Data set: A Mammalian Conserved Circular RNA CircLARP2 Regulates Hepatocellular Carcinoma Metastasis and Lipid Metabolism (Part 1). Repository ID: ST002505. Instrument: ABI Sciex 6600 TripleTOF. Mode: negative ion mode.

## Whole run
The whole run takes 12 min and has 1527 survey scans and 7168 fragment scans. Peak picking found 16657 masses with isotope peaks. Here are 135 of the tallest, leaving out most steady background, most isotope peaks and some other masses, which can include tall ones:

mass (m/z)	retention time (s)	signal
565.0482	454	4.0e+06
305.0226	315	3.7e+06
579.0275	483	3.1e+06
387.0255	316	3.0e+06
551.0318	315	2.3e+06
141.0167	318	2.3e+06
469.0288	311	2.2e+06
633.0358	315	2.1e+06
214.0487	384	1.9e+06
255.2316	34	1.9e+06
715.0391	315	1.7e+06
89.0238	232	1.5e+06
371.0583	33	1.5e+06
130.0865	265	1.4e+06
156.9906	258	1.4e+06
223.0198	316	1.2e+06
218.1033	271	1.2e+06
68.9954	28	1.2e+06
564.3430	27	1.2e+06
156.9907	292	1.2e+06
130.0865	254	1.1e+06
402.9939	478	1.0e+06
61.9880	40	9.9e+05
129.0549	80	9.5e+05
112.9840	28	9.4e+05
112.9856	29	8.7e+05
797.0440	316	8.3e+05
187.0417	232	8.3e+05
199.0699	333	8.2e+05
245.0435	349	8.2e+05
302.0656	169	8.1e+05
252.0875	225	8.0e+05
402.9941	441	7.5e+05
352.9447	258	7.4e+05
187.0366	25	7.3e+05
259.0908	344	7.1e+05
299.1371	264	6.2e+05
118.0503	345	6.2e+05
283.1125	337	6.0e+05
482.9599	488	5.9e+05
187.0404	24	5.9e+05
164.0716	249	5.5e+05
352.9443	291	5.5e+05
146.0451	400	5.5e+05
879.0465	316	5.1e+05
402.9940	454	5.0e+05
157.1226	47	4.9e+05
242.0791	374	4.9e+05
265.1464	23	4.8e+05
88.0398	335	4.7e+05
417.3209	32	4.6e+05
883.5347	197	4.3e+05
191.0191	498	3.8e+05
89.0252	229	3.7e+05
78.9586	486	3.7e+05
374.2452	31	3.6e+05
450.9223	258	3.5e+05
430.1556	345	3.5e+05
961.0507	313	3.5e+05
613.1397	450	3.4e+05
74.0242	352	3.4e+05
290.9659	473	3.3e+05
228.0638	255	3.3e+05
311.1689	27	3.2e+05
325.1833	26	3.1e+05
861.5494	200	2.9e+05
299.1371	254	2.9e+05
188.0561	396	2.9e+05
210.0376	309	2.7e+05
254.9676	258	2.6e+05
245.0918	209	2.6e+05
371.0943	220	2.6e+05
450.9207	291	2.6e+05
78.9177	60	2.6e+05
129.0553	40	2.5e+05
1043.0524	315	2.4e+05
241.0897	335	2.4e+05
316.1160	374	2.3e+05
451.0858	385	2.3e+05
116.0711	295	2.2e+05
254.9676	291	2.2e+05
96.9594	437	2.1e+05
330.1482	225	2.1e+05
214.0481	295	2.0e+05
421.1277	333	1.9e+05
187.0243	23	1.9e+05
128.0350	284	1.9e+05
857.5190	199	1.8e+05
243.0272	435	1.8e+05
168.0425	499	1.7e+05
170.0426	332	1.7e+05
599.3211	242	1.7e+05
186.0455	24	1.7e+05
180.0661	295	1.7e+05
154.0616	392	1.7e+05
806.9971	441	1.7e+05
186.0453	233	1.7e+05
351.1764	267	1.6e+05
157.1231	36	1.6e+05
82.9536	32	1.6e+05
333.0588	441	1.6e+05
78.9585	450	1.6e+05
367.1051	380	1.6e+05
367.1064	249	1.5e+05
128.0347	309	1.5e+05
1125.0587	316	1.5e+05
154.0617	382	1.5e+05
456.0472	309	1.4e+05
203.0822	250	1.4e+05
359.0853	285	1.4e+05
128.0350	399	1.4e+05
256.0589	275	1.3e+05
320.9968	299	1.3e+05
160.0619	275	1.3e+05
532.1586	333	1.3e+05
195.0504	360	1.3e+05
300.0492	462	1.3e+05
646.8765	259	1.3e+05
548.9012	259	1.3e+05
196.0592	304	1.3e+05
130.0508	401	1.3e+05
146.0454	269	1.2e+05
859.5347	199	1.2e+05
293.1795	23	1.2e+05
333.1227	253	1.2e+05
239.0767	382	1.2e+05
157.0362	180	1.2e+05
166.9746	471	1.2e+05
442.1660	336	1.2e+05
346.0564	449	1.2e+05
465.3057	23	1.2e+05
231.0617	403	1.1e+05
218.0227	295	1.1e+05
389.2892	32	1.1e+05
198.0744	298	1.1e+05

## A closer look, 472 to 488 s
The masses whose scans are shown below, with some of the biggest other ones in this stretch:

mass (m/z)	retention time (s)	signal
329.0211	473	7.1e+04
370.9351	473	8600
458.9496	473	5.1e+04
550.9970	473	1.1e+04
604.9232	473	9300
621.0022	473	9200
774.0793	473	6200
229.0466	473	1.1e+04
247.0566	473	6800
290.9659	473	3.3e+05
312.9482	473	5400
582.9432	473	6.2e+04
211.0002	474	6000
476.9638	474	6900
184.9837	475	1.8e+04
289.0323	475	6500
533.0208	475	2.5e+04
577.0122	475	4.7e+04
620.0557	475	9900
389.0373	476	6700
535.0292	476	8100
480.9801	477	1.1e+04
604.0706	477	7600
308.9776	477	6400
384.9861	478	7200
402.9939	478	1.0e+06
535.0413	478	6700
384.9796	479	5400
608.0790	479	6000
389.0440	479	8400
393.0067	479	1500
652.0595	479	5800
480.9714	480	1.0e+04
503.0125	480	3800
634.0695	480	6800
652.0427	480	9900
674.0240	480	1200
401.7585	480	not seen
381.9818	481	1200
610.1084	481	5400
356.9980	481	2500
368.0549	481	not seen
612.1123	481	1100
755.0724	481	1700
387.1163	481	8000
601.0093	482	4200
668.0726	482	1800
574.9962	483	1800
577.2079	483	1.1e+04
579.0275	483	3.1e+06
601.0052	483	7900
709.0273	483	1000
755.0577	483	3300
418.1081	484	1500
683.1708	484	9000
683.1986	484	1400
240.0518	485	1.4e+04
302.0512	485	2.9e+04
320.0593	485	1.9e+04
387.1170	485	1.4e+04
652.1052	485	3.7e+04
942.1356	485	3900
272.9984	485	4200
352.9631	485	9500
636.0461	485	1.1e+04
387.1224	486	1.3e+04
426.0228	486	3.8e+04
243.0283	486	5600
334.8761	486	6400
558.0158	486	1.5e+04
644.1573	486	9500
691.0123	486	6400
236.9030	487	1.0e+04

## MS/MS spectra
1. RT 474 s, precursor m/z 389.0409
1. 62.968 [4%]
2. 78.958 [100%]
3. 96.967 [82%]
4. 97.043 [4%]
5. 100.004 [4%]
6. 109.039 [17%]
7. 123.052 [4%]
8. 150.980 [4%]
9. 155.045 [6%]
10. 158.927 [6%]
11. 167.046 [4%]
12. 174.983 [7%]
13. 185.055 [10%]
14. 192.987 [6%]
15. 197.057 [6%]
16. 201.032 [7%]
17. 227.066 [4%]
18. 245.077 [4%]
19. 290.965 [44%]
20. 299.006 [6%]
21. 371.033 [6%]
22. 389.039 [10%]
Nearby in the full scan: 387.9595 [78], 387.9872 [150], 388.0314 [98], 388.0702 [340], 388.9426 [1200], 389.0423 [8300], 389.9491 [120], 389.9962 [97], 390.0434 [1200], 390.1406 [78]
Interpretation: Tentative composition C10H18N2O10PS-. Another ion of the same compound would help confirm this. Some main peaks are unassigned, so the spectrum may be mixed.

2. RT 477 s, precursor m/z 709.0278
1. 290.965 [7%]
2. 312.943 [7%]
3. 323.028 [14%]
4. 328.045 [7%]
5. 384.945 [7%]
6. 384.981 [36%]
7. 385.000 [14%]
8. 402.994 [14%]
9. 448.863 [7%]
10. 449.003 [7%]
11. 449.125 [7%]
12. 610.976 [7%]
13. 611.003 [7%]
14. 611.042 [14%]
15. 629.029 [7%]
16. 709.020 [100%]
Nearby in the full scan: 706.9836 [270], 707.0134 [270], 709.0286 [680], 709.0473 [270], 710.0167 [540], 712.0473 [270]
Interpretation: Tentative composition C18H24N4O20P3-. This scan alone may not settle the call.
Ranked candidates for C18H25N4O20P3 [M-H]-: O=c1ccn(C2OC(COP(=O)(O)OP(=O)(O)OP(=O)(O)OCC3OC(n4ccc(=O)[nH]c4=O)C(O)C3O)C(O)C2O)c(=O)[nH]1, p=18%; O=c1ccn(C2OC(COP(=O)(O)OC3C(COP(=O)(O)O)OC(n4ccc(=O)[nH]c4=O)C3O)C(OP(=O)(O)O)C2O)c(=O)[nH]1, p=9%; O=c1ccn(C2OC(COP(=O)(OCC3OC(n4ccc(=O)[nH]c4=O)C(O)C3O)OP(=O)(O)OP(=O)(O)O)C(O)C2O)c(=O)[nH]1, p=6%; O=c1ccn(C2OC(COP(=O)(O)OC3C(CO)OC(n4ccc(=O)[nH]c4=O)C3OP(=O)(O)OP(=O)(O)O)C(O)C2O)c(=O)[nH]1, p=4%; O=c1ccn(C2OC(COP(=O)(O)OP(=O)(O)OC3C(COP(=O)(O)O)OC(n4ccc(=O)[nH]c4=O)C3O)C(O)C2O)c(=O)[nH]1 (in silico), p=3%; not listed, p=60%
Peak assignments: 709.020 precursor; 611.042 C18H21N4O16P2- (loss of H3PO4)

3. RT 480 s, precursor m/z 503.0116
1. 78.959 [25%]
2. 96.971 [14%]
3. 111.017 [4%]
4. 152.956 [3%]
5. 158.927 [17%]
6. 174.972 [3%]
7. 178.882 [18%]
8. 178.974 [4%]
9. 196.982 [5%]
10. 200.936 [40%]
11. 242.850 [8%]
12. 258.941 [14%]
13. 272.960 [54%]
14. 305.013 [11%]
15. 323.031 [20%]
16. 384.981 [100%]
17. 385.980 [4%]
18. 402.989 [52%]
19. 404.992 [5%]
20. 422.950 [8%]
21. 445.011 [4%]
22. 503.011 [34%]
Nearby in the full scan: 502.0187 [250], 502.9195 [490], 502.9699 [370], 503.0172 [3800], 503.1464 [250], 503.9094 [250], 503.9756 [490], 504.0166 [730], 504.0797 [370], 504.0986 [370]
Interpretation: Likely inorganic or metal-containing ion.

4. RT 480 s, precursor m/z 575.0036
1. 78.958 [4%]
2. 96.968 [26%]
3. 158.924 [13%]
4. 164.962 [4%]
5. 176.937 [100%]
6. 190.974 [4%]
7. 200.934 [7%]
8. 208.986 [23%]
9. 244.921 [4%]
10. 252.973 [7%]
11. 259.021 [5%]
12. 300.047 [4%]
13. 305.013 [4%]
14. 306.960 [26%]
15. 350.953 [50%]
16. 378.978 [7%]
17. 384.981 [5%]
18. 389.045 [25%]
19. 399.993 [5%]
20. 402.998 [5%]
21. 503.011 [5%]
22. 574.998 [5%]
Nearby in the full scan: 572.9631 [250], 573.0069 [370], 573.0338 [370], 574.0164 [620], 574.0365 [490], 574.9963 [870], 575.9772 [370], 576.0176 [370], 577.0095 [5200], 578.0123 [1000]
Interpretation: Likely inorganic or metal-containing ion.

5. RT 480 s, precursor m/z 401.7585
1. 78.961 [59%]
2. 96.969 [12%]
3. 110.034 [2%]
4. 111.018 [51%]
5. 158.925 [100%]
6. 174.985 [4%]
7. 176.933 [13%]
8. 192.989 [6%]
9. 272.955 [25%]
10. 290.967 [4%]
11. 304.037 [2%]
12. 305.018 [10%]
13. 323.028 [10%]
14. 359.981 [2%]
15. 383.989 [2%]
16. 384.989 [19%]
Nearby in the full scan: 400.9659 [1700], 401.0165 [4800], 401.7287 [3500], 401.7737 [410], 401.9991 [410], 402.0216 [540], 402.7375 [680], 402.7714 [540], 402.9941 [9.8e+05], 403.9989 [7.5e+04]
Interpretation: Likely inorganic or metal-containing ion.

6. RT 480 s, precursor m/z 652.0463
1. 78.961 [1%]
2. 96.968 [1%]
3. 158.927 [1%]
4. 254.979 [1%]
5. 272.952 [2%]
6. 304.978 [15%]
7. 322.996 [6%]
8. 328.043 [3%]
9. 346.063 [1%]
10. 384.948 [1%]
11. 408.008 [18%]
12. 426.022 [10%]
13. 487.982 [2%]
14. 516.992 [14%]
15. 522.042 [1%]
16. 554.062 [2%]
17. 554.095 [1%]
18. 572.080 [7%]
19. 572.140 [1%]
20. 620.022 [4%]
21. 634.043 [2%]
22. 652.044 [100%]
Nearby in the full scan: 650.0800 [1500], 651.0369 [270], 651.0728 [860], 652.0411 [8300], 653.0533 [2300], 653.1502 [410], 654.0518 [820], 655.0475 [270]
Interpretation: C16H25N5O17P3-; most likely C16H26N5O17P3 as [M-H]-. No structure assigned.
Ranked candidates for C16H26N5O17P3 [M-H]-: COC1OC(COP(=O)(O)OP(=O)(O)OCC2OC(n3cnc4c(N)ncnc43)C(OP(=O)(O)O)C2O)C(O)C1O (in silico), p=13%; not listed, p=87%
Peak assignments: 652.044 precursor; 620.022 C15H21N5O16P3- (loss of CH4O); 572.080 C16H24N5O14P2- (loss of HPO3)

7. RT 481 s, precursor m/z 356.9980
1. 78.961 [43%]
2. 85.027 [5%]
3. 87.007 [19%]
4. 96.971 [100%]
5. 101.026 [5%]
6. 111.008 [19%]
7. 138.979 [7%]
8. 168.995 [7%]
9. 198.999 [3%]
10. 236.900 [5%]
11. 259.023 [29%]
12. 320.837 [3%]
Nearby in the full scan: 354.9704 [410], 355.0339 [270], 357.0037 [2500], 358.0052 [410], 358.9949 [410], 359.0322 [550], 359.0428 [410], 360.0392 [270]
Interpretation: Tentative composition C6H15O13P2-. Another ion of the same compound would help confirm this.
Peak assignments: 259.023 C6H12O9P- (loss of H3PO4); 111.008 C5H3O3-; 96.971 H2O4P-

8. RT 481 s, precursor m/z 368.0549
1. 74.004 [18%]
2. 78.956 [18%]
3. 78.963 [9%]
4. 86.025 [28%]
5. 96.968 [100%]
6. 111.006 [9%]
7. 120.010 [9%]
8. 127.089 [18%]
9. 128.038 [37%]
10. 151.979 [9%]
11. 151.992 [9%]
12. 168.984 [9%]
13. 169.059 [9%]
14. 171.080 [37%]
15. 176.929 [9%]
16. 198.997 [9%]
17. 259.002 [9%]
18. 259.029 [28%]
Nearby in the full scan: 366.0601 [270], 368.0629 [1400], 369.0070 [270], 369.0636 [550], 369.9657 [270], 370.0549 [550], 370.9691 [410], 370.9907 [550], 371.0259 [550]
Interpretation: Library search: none. Formula: undetermined. Fragments with one fitting formula: 127.089 C6H11N2O-, 86.025 C3H4NO2-.

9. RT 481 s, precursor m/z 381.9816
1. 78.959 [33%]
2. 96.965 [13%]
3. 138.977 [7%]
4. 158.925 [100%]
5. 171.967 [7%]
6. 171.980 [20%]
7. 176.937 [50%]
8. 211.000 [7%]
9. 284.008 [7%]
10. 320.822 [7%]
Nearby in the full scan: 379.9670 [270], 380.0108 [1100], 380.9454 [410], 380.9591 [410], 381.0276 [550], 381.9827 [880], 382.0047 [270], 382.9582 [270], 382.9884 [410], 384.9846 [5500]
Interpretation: Likely inorganic or metal-containing ion.

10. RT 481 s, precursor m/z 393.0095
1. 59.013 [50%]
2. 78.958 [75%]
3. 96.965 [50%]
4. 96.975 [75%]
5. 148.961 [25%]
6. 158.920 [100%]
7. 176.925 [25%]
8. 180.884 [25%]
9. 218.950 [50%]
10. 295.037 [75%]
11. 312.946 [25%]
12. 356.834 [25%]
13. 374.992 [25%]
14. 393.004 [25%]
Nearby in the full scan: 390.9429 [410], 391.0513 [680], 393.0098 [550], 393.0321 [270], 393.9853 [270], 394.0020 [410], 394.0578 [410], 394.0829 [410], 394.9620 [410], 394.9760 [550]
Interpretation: Likely inorganic or metal-containing ion.

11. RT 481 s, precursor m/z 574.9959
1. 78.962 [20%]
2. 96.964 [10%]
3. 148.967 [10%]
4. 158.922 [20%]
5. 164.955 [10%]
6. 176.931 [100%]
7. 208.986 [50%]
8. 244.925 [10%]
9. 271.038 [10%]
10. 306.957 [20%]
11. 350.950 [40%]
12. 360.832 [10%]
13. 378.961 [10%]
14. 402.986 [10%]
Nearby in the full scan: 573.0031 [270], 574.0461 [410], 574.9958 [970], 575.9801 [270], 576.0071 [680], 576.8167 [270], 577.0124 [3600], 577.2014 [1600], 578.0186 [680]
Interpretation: Likely inorganic or metal-containing ion.

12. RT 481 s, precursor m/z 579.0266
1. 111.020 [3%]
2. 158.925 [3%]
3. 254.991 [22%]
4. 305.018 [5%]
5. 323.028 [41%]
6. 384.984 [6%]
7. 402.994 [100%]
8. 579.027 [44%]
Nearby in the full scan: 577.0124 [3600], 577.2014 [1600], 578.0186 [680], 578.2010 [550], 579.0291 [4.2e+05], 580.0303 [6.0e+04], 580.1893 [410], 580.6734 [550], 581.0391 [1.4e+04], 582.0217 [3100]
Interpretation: [M-H]- of Uridine 5'-diphosphoglucuronic acid (C15H22N2O18P2); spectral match. [nH]1c(=O)ccn(C2OC(COP(=O)(O)OP(=O)(O)OC3OC(C(=O)O)C(O)C(O)C3O)C(O)C2O)c1=O Stereochemistry is not determined. Class: Nucleosides, nucleotides, and analogues > Pyrimidine nucleotides.
Peak assignments: 579.027 precursor; 402.994 C9H13N2O12P2-; 111.020 C4H3N2O2-

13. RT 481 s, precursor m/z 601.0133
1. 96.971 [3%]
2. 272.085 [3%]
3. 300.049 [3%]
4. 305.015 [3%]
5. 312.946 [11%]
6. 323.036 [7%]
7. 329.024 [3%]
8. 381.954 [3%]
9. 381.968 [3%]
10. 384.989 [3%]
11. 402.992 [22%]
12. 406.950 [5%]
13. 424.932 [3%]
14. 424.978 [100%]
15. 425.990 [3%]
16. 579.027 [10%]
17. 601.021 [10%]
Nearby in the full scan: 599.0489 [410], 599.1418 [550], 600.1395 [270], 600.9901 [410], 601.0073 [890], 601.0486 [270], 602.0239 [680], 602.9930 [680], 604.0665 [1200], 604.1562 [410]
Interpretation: Comes out with scan 12, and the two masses fit one molecule, C15H22N2O18P2, as [M-H]- there and [M+Na-2H]- here. Tentatively Uridine 5'-diphosphoglucuronic acid, O=C(O)C1OC(OP(=O)(O)OP(=O)(O)OCC2OC(n3ccc(=O)[nH]c3=O)C(O)C2O)C(O)C(O)C1O or a related isomer (C15H22N2O18P2, [M+Na-2H]-). Another ion of the same compound would help confirm this.

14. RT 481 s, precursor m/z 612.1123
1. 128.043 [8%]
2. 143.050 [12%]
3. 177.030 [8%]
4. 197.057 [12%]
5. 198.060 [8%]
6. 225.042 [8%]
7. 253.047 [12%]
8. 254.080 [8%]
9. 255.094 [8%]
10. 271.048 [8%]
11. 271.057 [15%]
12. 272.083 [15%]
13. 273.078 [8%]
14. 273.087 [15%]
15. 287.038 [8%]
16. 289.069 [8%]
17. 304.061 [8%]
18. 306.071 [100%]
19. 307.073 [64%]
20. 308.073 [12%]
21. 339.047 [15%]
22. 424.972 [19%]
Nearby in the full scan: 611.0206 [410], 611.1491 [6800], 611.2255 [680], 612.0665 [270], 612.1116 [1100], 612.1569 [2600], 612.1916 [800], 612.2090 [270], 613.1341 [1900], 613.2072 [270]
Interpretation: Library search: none. Candidate ion formulas, none certain: C25H27NO15P-, score 0.09. The spectrum may be mixed.

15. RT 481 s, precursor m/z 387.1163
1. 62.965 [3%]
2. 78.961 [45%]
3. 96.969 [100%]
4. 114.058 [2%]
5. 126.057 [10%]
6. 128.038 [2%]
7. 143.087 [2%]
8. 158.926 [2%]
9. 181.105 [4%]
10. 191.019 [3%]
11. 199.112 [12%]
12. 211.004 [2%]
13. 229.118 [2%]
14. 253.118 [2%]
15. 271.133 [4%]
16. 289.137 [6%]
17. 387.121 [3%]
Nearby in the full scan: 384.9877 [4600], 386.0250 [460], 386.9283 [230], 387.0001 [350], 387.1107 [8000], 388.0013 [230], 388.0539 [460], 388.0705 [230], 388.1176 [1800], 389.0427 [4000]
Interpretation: C12H24N2O10P-; most likely C12H25N2O10P as [M-H]-. No structure assigned.
Peak assignments: 387.121 precursor; 271.133 C10H24O6P-; 199.112 C7H20O4P-; 126.057 C6H8NO2-; 96.969 H2O4P-

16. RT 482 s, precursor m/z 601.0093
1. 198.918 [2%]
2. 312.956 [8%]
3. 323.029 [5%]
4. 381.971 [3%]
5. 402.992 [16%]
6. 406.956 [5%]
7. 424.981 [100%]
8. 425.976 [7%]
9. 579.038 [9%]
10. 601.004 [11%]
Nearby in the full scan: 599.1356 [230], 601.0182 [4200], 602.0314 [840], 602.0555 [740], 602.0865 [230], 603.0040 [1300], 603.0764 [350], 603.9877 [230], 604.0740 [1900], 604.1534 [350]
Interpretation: Composition C15H20N2NaO18P2-; not identified further. Another ion of the same compound would help confirm this.

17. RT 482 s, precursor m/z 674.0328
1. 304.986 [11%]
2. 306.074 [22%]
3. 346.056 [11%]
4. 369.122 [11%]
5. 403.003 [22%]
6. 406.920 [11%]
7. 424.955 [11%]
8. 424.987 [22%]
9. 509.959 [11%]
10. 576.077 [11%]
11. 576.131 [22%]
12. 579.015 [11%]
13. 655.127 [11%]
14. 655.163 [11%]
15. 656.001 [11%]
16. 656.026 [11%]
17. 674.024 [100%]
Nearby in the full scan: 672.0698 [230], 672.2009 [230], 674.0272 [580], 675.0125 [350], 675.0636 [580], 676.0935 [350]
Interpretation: Appears at about the same time as scan 6, and the two masses fit one molecule, C16H26N5O17P3, as [M-H]- there and [M+Na-2H]- here. That would make the ion C16H24N5NaO17P3-.

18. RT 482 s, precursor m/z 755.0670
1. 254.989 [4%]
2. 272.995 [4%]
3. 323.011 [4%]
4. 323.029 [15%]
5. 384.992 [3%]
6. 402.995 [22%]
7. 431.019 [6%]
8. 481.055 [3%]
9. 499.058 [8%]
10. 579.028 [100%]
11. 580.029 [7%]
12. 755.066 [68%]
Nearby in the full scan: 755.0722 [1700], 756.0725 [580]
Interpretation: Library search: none. Candidate ion formulas, none certain: C33H24O19P-, score 0.36.

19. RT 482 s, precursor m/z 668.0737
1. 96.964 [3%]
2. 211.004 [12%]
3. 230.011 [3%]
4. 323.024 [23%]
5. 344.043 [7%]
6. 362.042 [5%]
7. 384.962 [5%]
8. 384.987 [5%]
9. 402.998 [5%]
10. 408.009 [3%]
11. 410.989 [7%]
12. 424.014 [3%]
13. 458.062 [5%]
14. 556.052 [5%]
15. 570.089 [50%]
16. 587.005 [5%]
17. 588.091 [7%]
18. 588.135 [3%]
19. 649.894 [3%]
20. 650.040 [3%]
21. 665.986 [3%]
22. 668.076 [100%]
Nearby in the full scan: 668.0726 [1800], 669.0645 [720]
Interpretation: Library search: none. Candidate ion formulas, none certain: C19H27NO23P-, score 0.12.

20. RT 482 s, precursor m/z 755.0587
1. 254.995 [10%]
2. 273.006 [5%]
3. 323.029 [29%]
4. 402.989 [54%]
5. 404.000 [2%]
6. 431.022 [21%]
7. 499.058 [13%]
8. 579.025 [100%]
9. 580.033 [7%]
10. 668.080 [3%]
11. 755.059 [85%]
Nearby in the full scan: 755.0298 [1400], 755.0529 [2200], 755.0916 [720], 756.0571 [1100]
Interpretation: Tentative composition C21H29N2O24P2-. This scan alone may not settle the call.

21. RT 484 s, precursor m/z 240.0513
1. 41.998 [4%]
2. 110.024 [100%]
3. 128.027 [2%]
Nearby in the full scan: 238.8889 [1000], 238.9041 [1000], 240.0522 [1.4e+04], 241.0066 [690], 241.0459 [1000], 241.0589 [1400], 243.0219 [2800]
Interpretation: Composition C10H10NO6-; not identified further.
Peak assignments: 110.024 C5H4NO2-; 41.998 CNO-

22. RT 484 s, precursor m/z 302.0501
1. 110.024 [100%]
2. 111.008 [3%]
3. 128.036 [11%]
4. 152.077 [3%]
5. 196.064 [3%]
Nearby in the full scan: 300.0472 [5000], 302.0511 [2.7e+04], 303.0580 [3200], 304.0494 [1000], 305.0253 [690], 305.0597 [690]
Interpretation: C11H12NO9-; most likely C11H13NO9 as [M-H]-. No structure assigned. Likely class: Carboxylic acids and derivatives.
Ranked candidates for C11H13NO9 [M-H]-: O=C(O)CCC(C(=O)O)N1C(=O)CC(O)(CC(=O)O)C1=O, p=12%; O=C(O)C=C(CC(=O)NC(CCC(=O)O)C(=O)O)C(=O)O (in silico), p=11%; not listed, p=77%
Peak assignments: 128.036 C5H6NO3-; 110.024 C5H4NO2-

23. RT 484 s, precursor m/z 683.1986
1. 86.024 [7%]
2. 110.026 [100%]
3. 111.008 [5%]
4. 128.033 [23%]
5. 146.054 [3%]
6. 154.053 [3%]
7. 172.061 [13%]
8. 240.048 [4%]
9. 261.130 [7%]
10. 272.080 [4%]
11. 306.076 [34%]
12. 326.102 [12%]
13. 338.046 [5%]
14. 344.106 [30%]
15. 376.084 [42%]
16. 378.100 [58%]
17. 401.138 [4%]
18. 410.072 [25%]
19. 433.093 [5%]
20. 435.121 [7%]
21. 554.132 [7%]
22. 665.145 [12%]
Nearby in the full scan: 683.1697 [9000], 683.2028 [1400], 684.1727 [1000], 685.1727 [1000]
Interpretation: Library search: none. Formula: undetermined. Fragments with one fitting formula: 110.026 C5H4NO2-, 86.024 C3H4NO2-. The spectrum may be mixed.

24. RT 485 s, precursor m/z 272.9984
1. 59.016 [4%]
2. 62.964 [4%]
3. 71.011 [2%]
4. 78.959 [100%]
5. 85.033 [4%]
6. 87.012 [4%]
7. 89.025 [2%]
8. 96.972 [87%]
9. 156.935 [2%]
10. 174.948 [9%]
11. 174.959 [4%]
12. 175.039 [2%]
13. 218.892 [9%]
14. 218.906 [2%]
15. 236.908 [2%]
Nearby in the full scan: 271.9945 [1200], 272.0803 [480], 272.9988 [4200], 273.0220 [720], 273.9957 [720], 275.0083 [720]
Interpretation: Likely inorganic or metal-containing ion.

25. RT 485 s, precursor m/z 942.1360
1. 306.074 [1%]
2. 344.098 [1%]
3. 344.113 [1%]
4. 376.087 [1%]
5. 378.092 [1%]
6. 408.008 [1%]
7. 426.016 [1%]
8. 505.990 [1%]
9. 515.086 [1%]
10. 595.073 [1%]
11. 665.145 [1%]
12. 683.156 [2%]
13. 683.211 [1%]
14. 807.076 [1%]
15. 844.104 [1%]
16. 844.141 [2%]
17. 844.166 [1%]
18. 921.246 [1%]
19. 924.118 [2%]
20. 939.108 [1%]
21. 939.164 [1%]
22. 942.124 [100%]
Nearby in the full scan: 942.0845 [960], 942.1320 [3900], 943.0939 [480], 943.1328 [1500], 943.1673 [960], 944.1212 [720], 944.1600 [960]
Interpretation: Tentative composition C27H43N7O22P3S-.
Peak assignments: 844.166 C27H40N7O18P2S- (loss of H3PO4)

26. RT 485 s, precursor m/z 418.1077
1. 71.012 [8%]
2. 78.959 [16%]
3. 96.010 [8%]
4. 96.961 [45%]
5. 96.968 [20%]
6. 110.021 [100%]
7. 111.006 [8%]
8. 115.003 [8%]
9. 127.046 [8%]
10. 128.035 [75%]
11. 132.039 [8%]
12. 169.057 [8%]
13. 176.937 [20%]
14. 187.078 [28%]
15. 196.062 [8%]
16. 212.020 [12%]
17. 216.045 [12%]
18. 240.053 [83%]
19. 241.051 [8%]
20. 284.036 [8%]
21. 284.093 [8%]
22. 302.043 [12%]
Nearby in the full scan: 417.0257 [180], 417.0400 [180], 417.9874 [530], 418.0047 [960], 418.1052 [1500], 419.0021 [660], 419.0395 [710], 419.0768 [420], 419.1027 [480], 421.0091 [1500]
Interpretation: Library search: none. Formula: undetermined. Fragments with one fitting formula: 115.003 C4H3O4-, 96.010 C4H2NO2-.

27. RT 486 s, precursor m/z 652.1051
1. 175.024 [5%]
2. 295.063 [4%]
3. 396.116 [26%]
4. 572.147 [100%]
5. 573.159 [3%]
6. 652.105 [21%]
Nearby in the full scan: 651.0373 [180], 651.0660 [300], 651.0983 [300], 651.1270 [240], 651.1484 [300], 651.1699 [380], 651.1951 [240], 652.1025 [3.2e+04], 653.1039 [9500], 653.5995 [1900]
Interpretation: Tentatively CC(=O)NC1C(OC2C(C(=O)O)OC(O)C(O)C2O)OC(CO)C(OS(=O)(=O)O)C1OC1OC(C(=O)O)C(O)C(O)C1O or a related isomer (C20H31NO21S, [M-H]-). Likely class: Organooxygen compounds.
Ranked candidates for C20H31NO21S [M-H]-: (GlcA)2 (GlcNAc)1 (S)1, CC(=O)NC1C(OC2C(C(=O)O)OC(O)C(O)C2O)OC(COS(=O)(=O)O)C(OC2OC(C(=O)O)C(O)C(O)C2O)C1O, p=9%; CC(=O)NC1C(OC2C(C(=O)O)OC(O)C(O)C2O)OC(CO)C(OS(=O)(=O)O)C1OC1OC(C(=O)O)C(O)C(O)C1O, p=9%; CC(=O)NC1C(OC2C(C(=O)O)OC(O)C(O)C2O)OC(CO)C(OC2OC(C(=O)O)C(O)C(O)C2OS(=O)(=O)O)C1O, p=7%; CC(=O)NC1C(OC2C(C(=O)O)OC(O)C(OS(=O)(=O)O)C2O)OC(CO)C(OC2OC(C(=O)O)C(O)C(O)C2O)C1O (in silico), p=5%; not listed, p=70%
Peak assignments: 652.105 precursor; 572.147 C20H30NO18- (loss of SO3); 175.024 C6H7O6-

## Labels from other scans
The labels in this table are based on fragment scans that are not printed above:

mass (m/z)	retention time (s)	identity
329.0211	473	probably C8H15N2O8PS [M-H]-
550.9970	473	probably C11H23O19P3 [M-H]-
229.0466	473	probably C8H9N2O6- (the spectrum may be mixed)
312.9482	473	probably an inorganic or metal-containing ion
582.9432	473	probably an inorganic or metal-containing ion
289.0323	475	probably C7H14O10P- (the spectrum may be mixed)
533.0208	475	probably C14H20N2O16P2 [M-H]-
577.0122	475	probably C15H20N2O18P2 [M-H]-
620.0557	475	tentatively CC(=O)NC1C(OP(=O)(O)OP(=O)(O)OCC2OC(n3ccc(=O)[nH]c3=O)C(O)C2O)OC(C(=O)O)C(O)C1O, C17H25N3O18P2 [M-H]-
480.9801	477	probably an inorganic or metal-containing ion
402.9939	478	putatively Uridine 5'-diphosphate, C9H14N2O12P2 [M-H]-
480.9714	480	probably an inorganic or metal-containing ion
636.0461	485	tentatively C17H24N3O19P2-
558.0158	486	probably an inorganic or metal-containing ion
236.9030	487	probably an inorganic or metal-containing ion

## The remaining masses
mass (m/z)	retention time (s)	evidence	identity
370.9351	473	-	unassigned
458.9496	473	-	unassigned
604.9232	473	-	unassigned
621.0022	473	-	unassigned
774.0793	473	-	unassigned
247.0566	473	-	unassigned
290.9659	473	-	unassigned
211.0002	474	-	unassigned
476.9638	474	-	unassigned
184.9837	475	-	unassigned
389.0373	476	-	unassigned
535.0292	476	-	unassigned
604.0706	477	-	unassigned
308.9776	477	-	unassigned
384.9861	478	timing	probably [M-H-H2O]- of the molecule that gives 402.9939 (putatively Uridine 5'-diphosphate)
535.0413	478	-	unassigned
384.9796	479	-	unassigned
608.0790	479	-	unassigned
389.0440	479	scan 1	tentatively C10H18N2O10PS- (the spectrum may be mixed)
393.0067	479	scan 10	probably an inorganic or metal-containing ion
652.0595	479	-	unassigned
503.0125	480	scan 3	probably an inorganic or metal-containing ion
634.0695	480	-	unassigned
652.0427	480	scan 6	probably C16H26N5O17P3 [M-H]-
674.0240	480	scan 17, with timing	probably [M+Na-2H]- of the molecule that gives 652.0427 (C16H26N5O17P3)
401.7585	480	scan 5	probably an inorganic or metal-containing ion (not in the survey scan, so doubtful)
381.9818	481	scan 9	probably an inorganic or metal-containing ion
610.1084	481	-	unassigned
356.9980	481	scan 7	tentatively C6H15O13P2-
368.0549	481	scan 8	unassigned
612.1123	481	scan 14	unassigned
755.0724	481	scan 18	unassigned
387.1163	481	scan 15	probably C12H25N2O10P [M-H]-
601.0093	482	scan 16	probably C15H20N2NaO18P2-
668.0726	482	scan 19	unassigned
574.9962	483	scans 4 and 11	probably an inorganic or metal-containing ion
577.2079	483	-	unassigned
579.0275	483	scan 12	putatively Uridine 5'-diphosphoglucuronic acid or an isomer, C15H22N2O18P2 [M-H]-
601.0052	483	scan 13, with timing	probably [M+Na-2H]- of the molecule that gives 579.0275 (putatively Uridine 5'-diphosphoglucuronic acid or an isomer)
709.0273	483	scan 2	tentatively C18H24N4O20P3-
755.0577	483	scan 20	tentatively C21H29N2O24P2-
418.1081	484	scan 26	unassigned
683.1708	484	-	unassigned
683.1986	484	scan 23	unassigned
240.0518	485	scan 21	C10H10NO6-
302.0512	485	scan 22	probably C11H13NO9 [M-H]-
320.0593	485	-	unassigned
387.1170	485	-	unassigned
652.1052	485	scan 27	tentatively CC(=O)NC1C(OC2C(C(=O)O)OC(O)C(O)C2O)OC(CO)C(OS(=O)(=O)O)C1OC1OC(C(=O)O)C(O)C(O)C1O or an isomer, C20H31NO21S [M-H]-
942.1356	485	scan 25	tentatively C27H43N7O22P3S-
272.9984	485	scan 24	probably an inorganic or metal-containing ion
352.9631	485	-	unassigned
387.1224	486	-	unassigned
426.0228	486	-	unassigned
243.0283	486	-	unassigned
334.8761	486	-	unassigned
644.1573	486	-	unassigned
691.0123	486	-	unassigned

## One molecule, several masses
- At 478 s, 2 masses probably come from one molecule, putatively Uridine 5'-diphosphate (C9H14N2O12P2): 402.9939 [M-H]- and 384.9861 [M-H-H2O]-.
- At 480 s, 2 masses probably come from one molecule, C16H26N5O17P3: 652.0427 [M-H]- and 674.0240 [M+Na-2H]-.
- At 483 s, 2 masses probably come from one molecule, putatively Uridine 5'-diphosphoglucuronic acid or an isomer (C15H22N2O18P2): 579.0275 [M-H]- and 601.0052 [M+Na-2H]-.